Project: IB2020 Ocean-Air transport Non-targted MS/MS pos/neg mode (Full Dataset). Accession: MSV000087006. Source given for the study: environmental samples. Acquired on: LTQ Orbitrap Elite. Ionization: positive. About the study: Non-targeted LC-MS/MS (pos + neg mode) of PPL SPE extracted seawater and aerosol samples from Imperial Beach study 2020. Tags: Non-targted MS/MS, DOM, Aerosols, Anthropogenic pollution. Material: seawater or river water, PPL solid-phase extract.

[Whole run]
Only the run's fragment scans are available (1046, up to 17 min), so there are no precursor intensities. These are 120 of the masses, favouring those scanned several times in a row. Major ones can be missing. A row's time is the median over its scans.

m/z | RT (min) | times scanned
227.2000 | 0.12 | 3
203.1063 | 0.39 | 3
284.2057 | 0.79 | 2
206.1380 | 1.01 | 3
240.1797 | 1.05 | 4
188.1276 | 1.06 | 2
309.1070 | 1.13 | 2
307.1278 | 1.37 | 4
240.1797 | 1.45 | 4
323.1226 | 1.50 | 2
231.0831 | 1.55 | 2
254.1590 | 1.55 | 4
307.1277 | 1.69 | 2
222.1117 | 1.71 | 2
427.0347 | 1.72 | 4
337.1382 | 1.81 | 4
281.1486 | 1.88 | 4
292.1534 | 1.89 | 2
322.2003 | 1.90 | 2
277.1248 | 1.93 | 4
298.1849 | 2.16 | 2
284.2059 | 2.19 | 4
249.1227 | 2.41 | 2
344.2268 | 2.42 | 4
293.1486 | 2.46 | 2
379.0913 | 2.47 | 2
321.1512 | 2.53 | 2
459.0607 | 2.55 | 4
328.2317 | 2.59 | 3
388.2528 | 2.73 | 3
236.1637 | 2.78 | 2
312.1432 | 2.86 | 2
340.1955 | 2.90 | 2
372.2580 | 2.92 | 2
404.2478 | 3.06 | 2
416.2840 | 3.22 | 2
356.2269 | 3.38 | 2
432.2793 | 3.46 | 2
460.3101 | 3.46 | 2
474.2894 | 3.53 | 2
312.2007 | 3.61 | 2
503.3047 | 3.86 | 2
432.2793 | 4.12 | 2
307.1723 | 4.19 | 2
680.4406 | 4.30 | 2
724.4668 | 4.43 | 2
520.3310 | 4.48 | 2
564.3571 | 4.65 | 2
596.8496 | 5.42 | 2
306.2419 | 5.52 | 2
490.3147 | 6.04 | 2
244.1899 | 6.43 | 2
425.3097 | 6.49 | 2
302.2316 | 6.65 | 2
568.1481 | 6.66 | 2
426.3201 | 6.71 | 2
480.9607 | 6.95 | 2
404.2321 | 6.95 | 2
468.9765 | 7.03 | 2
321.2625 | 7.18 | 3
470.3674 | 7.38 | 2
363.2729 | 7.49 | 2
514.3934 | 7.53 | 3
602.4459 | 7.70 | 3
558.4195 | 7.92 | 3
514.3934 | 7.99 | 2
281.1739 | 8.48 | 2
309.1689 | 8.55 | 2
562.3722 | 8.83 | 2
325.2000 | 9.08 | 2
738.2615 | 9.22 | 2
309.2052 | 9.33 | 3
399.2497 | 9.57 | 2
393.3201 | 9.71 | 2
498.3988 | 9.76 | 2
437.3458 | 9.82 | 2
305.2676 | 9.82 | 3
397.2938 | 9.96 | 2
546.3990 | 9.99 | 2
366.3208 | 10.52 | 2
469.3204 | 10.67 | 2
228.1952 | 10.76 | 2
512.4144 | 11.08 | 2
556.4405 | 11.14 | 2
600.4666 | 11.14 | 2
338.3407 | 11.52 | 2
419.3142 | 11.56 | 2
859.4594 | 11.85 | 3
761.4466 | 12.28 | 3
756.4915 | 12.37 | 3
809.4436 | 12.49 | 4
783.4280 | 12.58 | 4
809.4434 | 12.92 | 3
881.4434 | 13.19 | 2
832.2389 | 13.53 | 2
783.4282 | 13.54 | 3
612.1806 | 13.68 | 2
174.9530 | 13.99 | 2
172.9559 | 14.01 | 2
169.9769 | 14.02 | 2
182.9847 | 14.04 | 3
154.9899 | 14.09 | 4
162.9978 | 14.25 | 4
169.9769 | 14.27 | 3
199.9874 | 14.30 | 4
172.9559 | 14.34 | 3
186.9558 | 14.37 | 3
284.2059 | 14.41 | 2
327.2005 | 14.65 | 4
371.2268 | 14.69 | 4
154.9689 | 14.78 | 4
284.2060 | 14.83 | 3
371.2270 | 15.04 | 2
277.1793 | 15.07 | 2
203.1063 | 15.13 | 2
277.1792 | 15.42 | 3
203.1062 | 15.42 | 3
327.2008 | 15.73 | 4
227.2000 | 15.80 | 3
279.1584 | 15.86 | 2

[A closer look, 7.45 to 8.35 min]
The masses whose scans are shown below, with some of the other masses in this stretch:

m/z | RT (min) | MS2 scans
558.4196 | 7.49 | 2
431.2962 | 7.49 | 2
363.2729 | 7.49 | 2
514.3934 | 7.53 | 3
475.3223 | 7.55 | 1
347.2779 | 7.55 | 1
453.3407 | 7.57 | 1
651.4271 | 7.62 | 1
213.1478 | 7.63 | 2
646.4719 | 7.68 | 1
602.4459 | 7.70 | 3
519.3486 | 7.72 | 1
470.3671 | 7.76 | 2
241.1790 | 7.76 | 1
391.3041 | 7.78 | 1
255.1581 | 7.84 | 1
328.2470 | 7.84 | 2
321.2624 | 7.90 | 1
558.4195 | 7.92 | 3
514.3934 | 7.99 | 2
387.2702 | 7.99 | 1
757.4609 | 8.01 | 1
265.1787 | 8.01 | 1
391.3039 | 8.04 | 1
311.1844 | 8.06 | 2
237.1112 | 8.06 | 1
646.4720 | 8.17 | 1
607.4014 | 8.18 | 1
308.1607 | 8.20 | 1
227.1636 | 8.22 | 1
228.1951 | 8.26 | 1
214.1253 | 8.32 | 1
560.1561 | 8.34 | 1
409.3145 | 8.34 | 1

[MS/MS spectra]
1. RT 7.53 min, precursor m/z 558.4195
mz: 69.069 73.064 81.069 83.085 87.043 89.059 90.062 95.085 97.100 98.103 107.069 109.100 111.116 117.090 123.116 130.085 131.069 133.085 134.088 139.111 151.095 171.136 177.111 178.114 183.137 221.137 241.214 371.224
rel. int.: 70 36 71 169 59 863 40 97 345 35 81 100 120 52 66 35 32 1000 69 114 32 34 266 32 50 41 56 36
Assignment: C27H60NO10+; most likely C27H56O10 as [M+NH4]+. No structure assigned. Likely class: Organooxygen compounds.
Structure candidates for C27H56O10 [M+NH4]+, most likely first:
  OCCCCCCCCCCCOCCOCCOCCOCCOCCOCCOCCOCCO (in silico), p=9%
  CCCCCCCCCC(O)COCCOCCOCCOCCOCCOCCOCCOCCO, p=6%
  not listed, p=85%

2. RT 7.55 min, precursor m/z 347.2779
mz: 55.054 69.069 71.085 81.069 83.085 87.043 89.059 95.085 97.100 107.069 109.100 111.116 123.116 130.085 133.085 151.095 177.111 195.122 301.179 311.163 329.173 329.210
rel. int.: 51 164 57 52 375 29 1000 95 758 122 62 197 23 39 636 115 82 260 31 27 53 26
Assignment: C19H39O5+; most likely C19H38O5 as [M+H]+. No structure assigned.

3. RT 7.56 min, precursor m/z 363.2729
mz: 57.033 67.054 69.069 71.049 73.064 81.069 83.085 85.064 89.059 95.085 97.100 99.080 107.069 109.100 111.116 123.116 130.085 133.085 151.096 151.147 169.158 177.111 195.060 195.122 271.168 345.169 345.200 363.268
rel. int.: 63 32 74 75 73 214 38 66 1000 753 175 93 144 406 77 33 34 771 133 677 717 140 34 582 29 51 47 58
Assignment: Assigned ions: 133.085 C6H13O3+, 89.059 C4H9O2+. C19H39O6+; most likely C19H38O6 as [M+H]+. No structure assigned.

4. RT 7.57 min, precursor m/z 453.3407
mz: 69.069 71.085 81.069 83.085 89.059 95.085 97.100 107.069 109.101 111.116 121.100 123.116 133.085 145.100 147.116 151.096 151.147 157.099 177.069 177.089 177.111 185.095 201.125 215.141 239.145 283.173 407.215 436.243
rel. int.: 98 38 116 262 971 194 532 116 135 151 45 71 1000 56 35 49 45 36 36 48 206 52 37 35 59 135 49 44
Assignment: C23H49O8+; most likely C23H48O8 as [M+H]+. No structure assigned.
Structure candidates for C23H48O8 [M+H]+, most likely first:
  OCCCCCCCCCCCOCCOCCOCCOCCOCCOCCO (in silico), p=11%
  CCCCCCCCCC(O)COCCOCCOCCOCCOCCOCCO, p=5%
  not listed, p=84%

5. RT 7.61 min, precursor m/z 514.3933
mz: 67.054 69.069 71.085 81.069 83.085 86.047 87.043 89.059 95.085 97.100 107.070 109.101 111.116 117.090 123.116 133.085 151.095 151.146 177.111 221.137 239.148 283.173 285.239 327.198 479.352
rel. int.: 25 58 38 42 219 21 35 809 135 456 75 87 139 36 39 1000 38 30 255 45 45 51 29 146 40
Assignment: C25H56NO9+; most likely C25H52O9 as [M+NH4]+. No structure assigned.
Structure candidates for C25H52O9 [M+NH4]+, most likely first:
  CCCCCCCCCC(O)COCCOCCOCCOCCOCCOCCOCCO, p=19%
  OCCCCCCCCCCCOCCOCCOCCOCCOCCOCCOCCO (in silico), p=15%
  not listed, p=66%

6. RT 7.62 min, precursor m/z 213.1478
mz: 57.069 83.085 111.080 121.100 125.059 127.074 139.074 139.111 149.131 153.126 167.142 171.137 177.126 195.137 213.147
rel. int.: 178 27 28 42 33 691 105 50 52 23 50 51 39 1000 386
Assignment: Fragments: 195.137 C12H19O2+, 127.074 C7H11O2+, 57.069 C4H9+. The ion is C12H21O3+.

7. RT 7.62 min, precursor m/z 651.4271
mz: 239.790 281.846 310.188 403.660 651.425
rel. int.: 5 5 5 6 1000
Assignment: The ion is C31H64NaO12+. Another ion of the same compound would help confirm this.

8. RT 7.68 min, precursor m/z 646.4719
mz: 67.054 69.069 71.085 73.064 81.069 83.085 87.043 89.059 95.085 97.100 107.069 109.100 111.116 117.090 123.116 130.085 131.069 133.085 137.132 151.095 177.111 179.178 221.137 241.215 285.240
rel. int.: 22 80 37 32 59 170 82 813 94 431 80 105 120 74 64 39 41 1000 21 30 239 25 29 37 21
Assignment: C31H68NO12+; most likely C31H64O12 as [M+NH4]+. No structure assigned.
Structure candidates for C31H64O12 [M+NH4]+, most likely first:
  OCCCCCCCCCCCOCCOCCOCCOCCOCCOCCOCCOCCOCCOCCO (in silico), p=4%
  CCCCCCCCCC(O)COCCOCCOCCOCCOCCOCCOCCOCCOCCOCCO (in silico), p=4%
  CCCCCCCCCCC(O)OCCOCCOCCOCCOCCOCCOCCOCCOCCOCCO (in silico), p=3%
  not listed, p=89%

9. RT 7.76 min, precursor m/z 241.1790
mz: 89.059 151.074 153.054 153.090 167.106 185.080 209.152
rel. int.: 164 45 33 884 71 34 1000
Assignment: Losses from the precursor: CH4O to 209.152. C14H25O3+; most likely C14H24O3 as [M+H]+. No structure assigned.

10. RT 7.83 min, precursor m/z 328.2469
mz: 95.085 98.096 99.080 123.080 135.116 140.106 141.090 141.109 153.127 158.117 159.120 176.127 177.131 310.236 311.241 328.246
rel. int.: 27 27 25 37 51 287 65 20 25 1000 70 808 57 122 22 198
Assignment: Level 2: C18H33NO4 | [M+H]+ | CC(C)CC1NC(=O)CCCCCCCC(C)OC(=O)CC1O No standard was run, so an isomer is possible.

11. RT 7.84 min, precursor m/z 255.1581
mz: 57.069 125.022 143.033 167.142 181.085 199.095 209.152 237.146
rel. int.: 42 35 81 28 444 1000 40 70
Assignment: The ion is C14H23O4+.

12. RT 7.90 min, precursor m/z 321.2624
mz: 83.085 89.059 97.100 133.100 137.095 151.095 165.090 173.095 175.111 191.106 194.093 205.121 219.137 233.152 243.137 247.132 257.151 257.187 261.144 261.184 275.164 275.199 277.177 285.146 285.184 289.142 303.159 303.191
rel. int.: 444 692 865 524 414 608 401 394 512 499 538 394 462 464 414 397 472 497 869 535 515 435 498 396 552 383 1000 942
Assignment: Ion formula probably C17H37O5+. The call may need more than this one scan.

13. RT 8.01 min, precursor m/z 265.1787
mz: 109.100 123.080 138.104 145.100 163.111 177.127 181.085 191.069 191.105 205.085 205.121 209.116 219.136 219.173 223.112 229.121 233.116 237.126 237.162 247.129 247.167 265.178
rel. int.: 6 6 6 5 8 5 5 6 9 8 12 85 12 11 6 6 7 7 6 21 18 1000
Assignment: Losses from the precursor: H2O to 247.167, CH2O2 to 219.173, C2H6O to 219.136, C4H8 to 209.116. Ion formula probably C16H25O3+.

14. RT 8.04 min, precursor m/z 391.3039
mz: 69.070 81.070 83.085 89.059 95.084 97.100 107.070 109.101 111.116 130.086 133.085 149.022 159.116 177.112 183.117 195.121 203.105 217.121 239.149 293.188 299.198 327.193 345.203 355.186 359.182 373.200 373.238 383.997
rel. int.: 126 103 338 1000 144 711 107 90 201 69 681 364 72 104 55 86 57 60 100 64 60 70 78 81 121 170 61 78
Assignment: C21H43O6+; most likely C21H42O6 as [M+H]+. No structure assigned.
Structure candidates for C21H42O6 [M+H]+, most likely first:
  C=CCCCCCCCCCOCCOCCOCCOCCOCCO (in silico), p=13%
  not listed, p=87%

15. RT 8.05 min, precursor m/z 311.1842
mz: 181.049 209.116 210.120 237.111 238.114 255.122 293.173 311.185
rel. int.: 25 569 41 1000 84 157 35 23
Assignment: C17H27O5+; most likely C17H26O5 as [M+H]+. No structure assigned.

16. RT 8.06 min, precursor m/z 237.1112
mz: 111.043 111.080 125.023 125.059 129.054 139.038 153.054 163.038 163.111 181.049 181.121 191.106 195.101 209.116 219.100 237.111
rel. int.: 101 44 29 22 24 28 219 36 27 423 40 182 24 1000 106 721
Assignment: The ion is C13H17O4+.

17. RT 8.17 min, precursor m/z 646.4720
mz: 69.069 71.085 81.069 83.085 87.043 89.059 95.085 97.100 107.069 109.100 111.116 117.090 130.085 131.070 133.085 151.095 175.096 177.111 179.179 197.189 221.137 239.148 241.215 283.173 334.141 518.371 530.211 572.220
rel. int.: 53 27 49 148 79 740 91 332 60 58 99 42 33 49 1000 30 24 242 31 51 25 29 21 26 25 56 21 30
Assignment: C31H68NO12+; most likely C31H64O12 as [M+NH4]+. No structure assigned.
Structure candidates for C31H64O12 [M+NH4]+, most likely first:
  OCCCCCCCCCCCOCCOCCOCCOCCOCCOCCOCCOCCOCCOCCO (in silico), p=4%
  CCCCCCCCCC(O)COCCOCCOCCOCCOCCOCCOCCOCCOCCOCCO (in silico), p=4%
  CCCCCCCCCCC(O)OCCOCCOCCOCCOCCOCCOCCOCCOCCOCCO (in silico), p=3%
  not listed, p=89%

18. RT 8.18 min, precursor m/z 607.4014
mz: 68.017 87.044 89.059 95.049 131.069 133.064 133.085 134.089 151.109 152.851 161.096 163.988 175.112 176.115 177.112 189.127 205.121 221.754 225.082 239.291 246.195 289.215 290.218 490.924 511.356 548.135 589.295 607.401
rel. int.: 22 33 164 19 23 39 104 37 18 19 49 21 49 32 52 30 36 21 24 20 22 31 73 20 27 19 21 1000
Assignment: Small ions: 133.085 C6H13O3+, 131.069 C6H11O3+, 95.049 C6H7O+, 89.059 C4H9O2+, 87.044 C4H7O2+. Commonly read as 133.085 (polyethylene glycol unit), 89.059 (polyethylene glycol unit), though other structures fit.

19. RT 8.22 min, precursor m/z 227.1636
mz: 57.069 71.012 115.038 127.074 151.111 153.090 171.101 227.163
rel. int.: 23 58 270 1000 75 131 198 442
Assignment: The ion is C13H23O3+.

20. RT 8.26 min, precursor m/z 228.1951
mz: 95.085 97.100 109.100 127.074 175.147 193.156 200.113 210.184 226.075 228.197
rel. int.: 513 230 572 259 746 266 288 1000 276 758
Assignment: Assigned ions: 210.184 C13H24NO+, 175.147 C13H19+, 109.100 C8H13+. C13H26NO2+; most likely C13H25NO2 as [M+H]+. No structure assigned.
Structure candidates for C13H25NO2 [M+H]+, most likely first:
  13-aminotridec-8-enoic acid, NCCCCC=CCCCCCCC(=O)O, p=44%
  not listed, p=56%

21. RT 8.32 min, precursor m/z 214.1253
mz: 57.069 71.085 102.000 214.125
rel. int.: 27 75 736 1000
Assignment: C11H19NOS, seen as [M+H]+; assigned to Octhilinone, CCCCCCCCn1sccc1=O.
Structure candidates for C11H19NOS [M+H]+, most likely first:
  Octhilinone, CCCCCCCCn1sccc1=O, p=97%
  not listed, p=3%

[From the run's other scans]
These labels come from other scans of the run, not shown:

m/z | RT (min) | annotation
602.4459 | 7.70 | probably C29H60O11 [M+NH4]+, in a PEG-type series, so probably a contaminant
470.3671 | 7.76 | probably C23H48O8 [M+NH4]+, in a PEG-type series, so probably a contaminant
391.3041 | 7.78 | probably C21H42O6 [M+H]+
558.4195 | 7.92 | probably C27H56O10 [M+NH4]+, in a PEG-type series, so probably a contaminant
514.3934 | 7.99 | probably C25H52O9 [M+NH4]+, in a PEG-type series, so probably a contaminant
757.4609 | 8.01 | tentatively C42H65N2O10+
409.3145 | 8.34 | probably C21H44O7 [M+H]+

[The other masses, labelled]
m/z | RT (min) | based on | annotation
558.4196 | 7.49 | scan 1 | probably C27H56O10 [M+NH4]+, in a PEG-type series, so probably a contaminant
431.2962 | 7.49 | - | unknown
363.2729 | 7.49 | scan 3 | probably C19H38O6 [M+H]+
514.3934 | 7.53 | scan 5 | probably C25H52O9 [M+NH4]+, in a PEG-type series, so probably a contaminant
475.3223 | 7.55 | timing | probably [M+Na]+ of the molecule that gives 453.3407 (C23H48O8), in a PEG-type series, so probably a contaminant
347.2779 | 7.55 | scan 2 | probably C19H38O5 [M+H]+
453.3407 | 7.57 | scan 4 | probably C23H48O8 [M+H]+, in a PEG-type series, so probably a contaminant
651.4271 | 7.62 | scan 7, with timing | probably [M+Na]+ of the molecule that gives 646.4719 (C31H64O12), in a PEG-type series, so probably a contaminant
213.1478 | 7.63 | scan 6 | C12H21O3+
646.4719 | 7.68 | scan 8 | probably C31H64O12 [M+NH4]+, in a PEG-type series, so probably a contaminant
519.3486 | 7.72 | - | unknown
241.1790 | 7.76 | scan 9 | probably C14H24O3 [M+H]+
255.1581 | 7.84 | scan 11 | C14H23O4+
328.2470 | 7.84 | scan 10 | putatively CC(C)CC1NC(=O)CCCCCCCC(C)OC(=O)CC1O, C18H33NO4 [M+H]+
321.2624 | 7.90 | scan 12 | tentatively C17H37O5+
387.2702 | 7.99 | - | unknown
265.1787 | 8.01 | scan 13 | tentatively C16H25O3+
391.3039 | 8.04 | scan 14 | probably C21H42O6 [M+H]+
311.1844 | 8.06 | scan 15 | probably C17H26O5 [M+H]+
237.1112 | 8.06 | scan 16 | C13H17O4+
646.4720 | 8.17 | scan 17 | probably C31H64O12 [M+NH4]+, in a PEG-type series, so probably a contaminant
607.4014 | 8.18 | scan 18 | unknown
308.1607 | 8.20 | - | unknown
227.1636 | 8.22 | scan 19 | C13H23O3+
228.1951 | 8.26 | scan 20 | probably C13H25NO2 [M+H]+
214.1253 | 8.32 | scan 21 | Octhilinone, C11H19NOS [M+H]+, usually a lab contaminant
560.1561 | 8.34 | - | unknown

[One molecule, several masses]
- At 7.57 min, 2 masses probably come from one molecule, C23H48O8, in a PEG-type series, so probably a contaminant: 453.3407 [M+H]+ and 475.3223 [M+Na]+.
- At 7.68 min, 2 masses probably come from one molecule, C31H64O12, in a PEG-type series, so probably a contaminant: 646.4719 [M+NH4]+ and 651.4271 [M+Na]+.